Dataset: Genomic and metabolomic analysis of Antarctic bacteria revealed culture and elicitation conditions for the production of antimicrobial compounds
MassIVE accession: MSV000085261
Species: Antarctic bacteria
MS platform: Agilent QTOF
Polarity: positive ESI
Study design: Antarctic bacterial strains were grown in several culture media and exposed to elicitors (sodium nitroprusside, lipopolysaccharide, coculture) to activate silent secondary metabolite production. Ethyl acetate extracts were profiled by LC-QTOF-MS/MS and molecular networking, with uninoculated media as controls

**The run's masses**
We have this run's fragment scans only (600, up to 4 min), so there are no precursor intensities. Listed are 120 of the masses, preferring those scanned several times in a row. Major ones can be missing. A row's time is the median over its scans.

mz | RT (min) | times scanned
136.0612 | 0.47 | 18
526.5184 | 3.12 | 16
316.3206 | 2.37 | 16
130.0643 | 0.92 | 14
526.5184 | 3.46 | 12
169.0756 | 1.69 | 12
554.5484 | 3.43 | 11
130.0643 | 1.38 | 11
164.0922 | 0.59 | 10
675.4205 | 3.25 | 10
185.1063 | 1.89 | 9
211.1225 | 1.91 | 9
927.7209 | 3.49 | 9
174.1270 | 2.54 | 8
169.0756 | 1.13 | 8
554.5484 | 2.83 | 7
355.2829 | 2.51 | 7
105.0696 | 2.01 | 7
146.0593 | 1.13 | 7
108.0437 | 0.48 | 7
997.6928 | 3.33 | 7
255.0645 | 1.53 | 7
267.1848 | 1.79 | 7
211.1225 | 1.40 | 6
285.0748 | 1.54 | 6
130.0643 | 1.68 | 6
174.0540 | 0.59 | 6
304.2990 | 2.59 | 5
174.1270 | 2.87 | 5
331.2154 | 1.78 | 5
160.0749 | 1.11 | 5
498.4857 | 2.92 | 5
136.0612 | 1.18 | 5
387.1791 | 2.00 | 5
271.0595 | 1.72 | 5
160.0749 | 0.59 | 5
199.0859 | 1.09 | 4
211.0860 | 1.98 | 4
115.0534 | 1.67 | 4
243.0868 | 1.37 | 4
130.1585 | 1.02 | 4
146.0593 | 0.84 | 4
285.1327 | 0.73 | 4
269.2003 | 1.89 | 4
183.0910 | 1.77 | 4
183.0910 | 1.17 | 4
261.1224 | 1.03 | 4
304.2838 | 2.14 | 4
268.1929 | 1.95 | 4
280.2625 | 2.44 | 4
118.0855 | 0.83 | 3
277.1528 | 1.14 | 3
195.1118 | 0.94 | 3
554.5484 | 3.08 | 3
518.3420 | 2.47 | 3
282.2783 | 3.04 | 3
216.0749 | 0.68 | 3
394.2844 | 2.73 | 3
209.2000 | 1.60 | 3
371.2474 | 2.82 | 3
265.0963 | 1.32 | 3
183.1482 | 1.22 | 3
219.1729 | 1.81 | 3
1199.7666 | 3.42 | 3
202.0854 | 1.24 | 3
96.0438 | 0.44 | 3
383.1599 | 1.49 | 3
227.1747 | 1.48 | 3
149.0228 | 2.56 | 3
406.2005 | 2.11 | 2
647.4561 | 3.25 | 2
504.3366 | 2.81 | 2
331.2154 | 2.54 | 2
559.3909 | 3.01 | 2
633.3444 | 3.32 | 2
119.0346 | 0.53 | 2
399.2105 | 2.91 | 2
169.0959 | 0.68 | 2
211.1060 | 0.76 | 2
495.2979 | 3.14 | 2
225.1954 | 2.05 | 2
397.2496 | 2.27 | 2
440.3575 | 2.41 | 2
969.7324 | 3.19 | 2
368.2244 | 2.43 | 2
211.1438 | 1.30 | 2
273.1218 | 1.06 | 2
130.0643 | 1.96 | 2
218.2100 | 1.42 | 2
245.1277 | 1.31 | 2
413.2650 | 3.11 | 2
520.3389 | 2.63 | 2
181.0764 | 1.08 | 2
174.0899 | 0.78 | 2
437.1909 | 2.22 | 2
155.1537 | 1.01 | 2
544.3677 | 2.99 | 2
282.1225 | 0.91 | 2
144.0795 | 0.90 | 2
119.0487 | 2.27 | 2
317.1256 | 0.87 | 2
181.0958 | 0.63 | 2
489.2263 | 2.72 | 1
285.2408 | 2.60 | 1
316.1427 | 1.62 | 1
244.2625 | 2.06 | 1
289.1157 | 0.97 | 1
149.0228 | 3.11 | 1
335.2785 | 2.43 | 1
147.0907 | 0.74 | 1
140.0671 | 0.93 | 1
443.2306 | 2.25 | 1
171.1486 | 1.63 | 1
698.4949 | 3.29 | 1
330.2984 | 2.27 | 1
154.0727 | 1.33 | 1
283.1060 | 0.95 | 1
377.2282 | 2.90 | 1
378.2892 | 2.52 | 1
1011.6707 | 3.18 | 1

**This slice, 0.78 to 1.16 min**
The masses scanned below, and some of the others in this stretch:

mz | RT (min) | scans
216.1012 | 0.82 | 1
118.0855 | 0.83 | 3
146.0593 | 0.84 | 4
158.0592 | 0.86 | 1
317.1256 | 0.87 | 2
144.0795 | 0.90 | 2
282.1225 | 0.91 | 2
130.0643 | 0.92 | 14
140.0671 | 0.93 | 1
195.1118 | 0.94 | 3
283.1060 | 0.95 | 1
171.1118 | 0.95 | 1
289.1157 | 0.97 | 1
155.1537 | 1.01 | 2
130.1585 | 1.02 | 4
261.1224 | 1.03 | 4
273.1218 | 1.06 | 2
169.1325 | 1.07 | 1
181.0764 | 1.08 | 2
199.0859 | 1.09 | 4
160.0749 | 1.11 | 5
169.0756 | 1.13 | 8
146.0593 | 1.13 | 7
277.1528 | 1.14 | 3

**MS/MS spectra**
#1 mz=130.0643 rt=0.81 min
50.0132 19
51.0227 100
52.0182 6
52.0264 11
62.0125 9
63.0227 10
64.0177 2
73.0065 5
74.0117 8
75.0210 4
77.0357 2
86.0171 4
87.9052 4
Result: The ion is C9H8N+. A better scan would help confirm this. Estimated probability 0.93.
Annotated peaks: 51.0227 C4H3+ (C5H5N lost); 63.0227 C5H3+ (C4H5N lost)

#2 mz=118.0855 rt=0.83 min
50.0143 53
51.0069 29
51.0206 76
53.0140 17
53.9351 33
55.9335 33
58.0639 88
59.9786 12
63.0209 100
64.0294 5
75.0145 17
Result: The ion is C5H12NO2+. A better scan would help confirm this. Some main peaks are unassigned, so the spectrum may be mixed.

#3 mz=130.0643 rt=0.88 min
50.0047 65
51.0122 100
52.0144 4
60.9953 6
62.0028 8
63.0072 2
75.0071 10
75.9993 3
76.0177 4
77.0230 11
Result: Tentative composition C9H8N+. Possibly formed in the source. Some main peaks are unassigned, so the spectrum may be mixed.

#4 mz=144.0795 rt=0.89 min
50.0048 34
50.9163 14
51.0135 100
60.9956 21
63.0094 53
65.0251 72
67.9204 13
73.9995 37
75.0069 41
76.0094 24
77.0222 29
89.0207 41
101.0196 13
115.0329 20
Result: Tentative composition C10H10N+. A better scan would help confirm this. Some main peaks are unassigned, so the spectrum may be mixed.

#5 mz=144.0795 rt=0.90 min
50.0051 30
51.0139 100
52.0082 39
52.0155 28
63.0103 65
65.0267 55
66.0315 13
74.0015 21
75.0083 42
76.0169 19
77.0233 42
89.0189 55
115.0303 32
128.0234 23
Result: Tentative composition C10H10N+. A better scan would help confirm this. Some main peaks are unassigned, so the spectrum may be mixed.

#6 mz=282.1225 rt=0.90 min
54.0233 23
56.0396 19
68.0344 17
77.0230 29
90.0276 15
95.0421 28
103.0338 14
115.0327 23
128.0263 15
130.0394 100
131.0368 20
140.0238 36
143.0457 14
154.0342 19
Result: The ion is C16H16N3O2+. A better scan would help confirm this.

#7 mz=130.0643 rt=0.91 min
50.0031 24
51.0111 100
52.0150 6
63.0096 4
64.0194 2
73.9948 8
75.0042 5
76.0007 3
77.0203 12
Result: Likely Quinoline, c1ccc2ncccc2c1 (C9H7N, [M+H]+). Estimated probability 0.74.
Annotated peaks: 50.0031 C3N+ (C6H8 lost)
Candidates for C9H7N [M+H]+, with the chance of each: Quinoline, c1ccc2ncccc2c1 (0.74); Isoquinoline, c1ccc2cnccc2c1 (0.06); other (0.20)

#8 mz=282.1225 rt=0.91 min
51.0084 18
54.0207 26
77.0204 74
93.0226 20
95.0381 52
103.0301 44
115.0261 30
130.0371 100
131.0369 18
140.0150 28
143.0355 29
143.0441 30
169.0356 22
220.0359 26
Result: The ion is C16H16N3O2+. A better scan would help confirm this. Some main peaks are unassigned, so the spectrum may be mixed.

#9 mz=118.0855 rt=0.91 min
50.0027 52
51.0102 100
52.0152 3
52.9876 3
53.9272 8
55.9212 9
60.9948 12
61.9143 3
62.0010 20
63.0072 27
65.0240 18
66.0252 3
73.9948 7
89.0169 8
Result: Tentative composition C5H12NO2+.

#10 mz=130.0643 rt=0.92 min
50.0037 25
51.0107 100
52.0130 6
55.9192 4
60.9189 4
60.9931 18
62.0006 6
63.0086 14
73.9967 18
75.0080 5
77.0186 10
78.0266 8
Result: Likely Quinoline, c1ccc2ncccc2c1 (C9H7N, [M+H]+). Estimated probability 0.73.
Annotated peaks: 50.0037 C3N+ (C6H8 lost)
Candidates for C9H7N [M+H]+, with the chance of each: Quinoline, c1ccc2ncccc2c1 (0.73); Isoquinoline, c1ccc2cnccc2c1 (0.06); other (0.21)

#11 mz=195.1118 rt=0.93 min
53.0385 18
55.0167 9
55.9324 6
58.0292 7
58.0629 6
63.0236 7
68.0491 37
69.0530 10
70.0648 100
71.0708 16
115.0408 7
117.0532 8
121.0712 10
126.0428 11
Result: [M+H]+ of C10H14N2O2; a weak lead is O=C1C2CCCN2C(=O)C2CCCN12 or something close to it. Estimated probability 0.58.
Annotated peaks: 53.0385 C4H5+; 55.0167 C3H3O+; 58.0292 C2H4NO+; 63.0236 C5H3+; 68.0491 C4H6N+; 70.0648 C4H8N+

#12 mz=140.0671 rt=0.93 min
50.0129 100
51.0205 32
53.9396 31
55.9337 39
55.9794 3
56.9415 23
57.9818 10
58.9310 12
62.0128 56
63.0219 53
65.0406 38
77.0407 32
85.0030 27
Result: Likely formula C5H11NO2 ([M+Na]+, ion C5H11NNaO2+). This ion alone may not settle the call. Estimated probability 0.88.

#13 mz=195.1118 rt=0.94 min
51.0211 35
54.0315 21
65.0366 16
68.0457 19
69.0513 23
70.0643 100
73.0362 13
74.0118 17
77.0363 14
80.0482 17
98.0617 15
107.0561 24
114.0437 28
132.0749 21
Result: Tentative composition C10H15N2O2+. Some main peaks are unassigned, so the spectrum may be mixed.

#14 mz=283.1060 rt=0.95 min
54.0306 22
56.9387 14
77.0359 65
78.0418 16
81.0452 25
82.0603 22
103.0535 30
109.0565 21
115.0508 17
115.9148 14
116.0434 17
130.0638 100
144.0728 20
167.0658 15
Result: Likely formula C16H14N2O3 ([M+H]+, ion C16H15N2O3+). A better scan would help confirm this. Estimated probability 0.73.
Annotated peaks: 81.0452 C4H5N2+; 103.0535 C8H7+; 115.0508 C4H7N2O2+; 130.0638 C9H8N+

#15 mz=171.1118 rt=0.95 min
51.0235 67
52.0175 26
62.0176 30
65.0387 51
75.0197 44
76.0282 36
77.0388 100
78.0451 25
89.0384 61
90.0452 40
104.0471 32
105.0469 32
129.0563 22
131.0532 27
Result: Likely formula C8H14N2O2 ([M+H]+, ion C8H15N2O2+). Estimated probability 0.70.
Annotated peaks: 51.0235 C4H3+; 52.0175 C3H2N+; 65.0387 C5H5+; 77.0388 C6H5+; 89.0384 C7H5+

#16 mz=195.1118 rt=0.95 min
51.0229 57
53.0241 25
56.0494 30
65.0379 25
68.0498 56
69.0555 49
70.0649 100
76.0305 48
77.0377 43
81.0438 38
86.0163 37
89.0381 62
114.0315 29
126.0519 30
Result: Tentative composition C10H15N2O2+. Estimated probability 0.57.
Annotated peaks: 51.0229 C4H3+; 56.0494 C3H6N+; 65.0379 C5H5+; 68.0498 C4H6N+; 70.0649 C4H8N+; 77.0377 C6H5+; 81.0438 C4H5N2+; 89.0381 C7H5+

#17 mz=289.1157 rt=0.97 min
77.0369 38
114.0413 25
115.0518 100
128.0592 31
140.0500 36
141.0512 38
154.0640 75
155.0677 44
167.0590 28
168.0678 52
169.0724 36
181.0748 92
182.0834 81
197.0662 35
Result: No confident formula. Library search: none.

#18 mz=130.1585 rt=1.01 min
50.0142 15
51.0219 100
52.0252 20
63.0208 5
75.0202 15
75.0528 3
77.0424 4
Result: The ion is C8H20N+. A better scan would help confirm this.

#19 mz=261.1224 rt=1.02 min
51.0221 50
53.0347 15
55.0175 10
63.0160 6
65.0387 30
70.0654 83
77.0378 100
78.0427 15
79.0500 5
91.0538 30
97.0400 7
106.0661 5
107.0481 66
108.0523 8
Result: [M+H]+ of C14H16N2O3: cyclo(tyrosyl-prolyl), O=C1NC(Cc2ccc(O)cc2)C(=O)N2CCCC12, or an isomer much like it. Estimated probability 0.91. Likely class: Carboxylic acids and derivatives.
Annotated peaks: 51.0221 C4H3+; 55.0175 C3H3O+; 65.0387 C5H5+; 70.0654 C4H8N+; 77.0378 C6H5+; 91.0538 C7H7+; 97.0400 C4H5N2O+; 106.0661 C7H8N+; 107.0481 C7H7O+

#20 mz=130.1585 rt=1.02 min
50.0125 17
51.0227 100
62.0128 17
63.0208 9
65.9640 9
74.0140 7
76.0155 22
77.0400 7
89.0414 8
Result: The ion is C8H20N+. A better scan would help confirm this.

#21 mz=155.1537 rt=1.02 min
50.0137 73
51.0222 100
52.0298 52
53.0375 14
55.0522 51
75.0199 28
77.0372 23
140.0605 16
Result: Likely formula C9H18N2 ([M+H]+, ion C9H19N2+). Estimated probability 0.76.
Annotated peaks: 51.0222 C4H3+; 53.0375 C4H5+; 77.0372 C6H5+

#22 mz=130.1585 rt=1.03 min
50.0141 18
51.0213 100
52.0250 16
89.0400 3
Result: The ion is C8H20N+. Some main peaks are unassigned, so the spectrum may be mixed.

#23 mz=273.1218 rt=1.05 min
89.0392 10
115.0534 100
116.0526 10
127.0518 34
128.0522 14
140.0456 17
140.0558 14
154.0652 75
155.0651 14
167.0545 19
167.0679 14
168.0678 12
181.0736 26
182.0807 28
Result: Likely formula C15H16N2O3 ([M+H]+, ion C15H17N2O3+). Estimated probability 0.89.
Annotated peaks: 89.0392 C7H5+; 115.0534 C9H7+; 154.0652 C11H8N+; 181.0736 C12H9N2+ (C3H8O3 lost); 182.0807 C9H12NO3+ (C6H5N lost)
Candidates for C15H16N2O3 [M+H]+, with the chance of each: OCC(O)C(O)Cc1nccc2c1[nH]c1ccccc12 (in silico) (0.11); 4-(9H-Pyrido[3,4-b]indol-1-yl)-1,2,4-butanetriol, OCC(O)CC(O)c1nccc2c1[nH]c1ccccc12 (0.03); other (0.86)

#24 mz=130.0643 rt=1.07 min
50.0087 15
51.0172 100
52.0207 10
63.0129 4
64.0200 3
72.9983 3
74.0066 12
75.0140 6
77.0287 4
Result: Tentative composition C9H8N+. Some main peaks are unassigned, so the spectrum may be mixed.

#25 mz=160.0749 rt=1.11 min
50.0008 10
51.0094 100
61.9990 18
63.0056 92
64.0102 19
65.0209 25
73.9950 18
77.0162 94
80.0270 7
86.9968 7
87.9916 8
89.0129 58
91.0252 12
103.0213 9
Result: The ion is C10H10NO+. A better scan would help confirm this. Some main peaks are unassigned, so the spectrum may be mixed.

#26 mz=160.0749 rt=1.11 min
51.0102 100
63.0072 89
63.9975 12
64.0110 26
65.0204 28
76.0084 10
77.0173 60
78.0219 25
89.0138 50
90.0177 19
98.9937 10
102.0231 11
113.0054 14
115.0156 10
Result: The ion is C10H10NO+. A better scan would help confirm this. Some main peaks are unassigned, so the spectrum may be mixed.

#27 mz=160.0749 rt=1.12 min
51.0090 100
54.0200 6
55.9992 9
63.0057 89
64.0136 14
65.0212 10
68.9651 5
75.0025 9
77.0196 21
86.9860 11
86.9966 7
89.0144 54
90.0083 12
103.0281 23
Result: The ion is C10H10NO+. A better scan would help confirm this. Some main peaks are unassigned, so the spectrum may be mixed.

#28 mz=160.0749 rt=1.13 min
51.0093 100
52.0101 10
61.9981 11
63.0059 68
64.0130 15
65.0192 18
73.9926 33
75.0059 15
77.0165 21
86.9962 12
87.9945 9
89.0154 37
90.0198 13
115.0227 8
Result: The ion is C10H10NO+. A better scan would help confirm this. Some main peaks are unassigned, so the spectrum may be mixed.

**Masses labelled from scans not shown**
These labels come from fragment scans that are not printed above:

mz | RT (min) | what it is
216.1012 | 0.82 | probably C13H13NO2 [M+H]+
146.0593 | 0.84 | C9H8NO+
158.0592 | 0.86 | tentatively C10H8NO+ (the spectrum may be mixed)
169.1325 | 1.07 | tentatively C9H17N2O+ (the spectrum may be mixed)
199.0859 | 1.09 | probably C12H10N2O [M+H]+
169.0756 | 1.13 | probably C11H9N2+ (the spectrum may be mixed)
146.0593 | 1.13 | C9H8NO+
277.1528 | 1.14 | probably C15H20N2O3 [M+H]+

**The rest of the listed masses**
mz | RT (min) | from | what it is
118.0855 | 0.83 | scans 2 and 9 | probably C5H12NO2+ (the spectrum may be mixed)
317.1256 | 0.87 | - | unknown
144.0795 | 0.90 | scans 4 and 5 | tentatively C10H10N+ (the spectrum may be mixed)
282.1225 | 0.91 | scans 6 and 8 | probably C16H16N3O2+
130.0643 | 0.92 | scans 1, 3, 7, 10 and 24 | likely Quinoline, C9H7N [M+H]+
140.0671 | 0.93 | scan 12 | probably C5H11NO2 [M+Na]+
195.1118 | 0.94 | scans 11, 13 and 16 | tentatively O=C1C2CCCN2C(=O)C2CCCN12 or an isomer, C10H14N2O2 [M+H]+
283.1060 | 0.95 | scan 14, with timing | probably C16H14N2O3 [M+H]+, though it may just be [M+Na]+ of the molecule that gives 261.1224 (cyclo(tyrosyl-prolyl) or an isomer)
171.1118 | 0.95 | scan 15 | probably C8H14N2O2 [M+H]+
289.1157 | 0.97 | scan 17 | unknown
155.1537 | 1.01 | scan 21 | probably C9H18N2 [M+H]+
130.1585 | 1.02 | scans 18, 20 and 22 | probably C8H20N+
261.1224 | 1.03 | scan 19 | cyclo(tyrosyl-prolyl) or an isomer, C14H16N2O3 [M+H]+
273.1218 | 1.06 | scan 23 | probably C15H16N2O3 [M+H]+
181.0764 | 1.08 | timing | probably [M+H-H2O]+ of the molecule that gives 199.0859 (C12H10N2O)
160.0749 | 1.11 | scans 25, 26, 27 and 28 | probably C10H10NO+ (the spectrum may be mixed)

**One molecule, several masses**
- At 1.09 min, 2 masses probably come from one molecule, C12H10N2O: 199.0859 [M+H]+ and 181.0764 [M+H-H2O]+.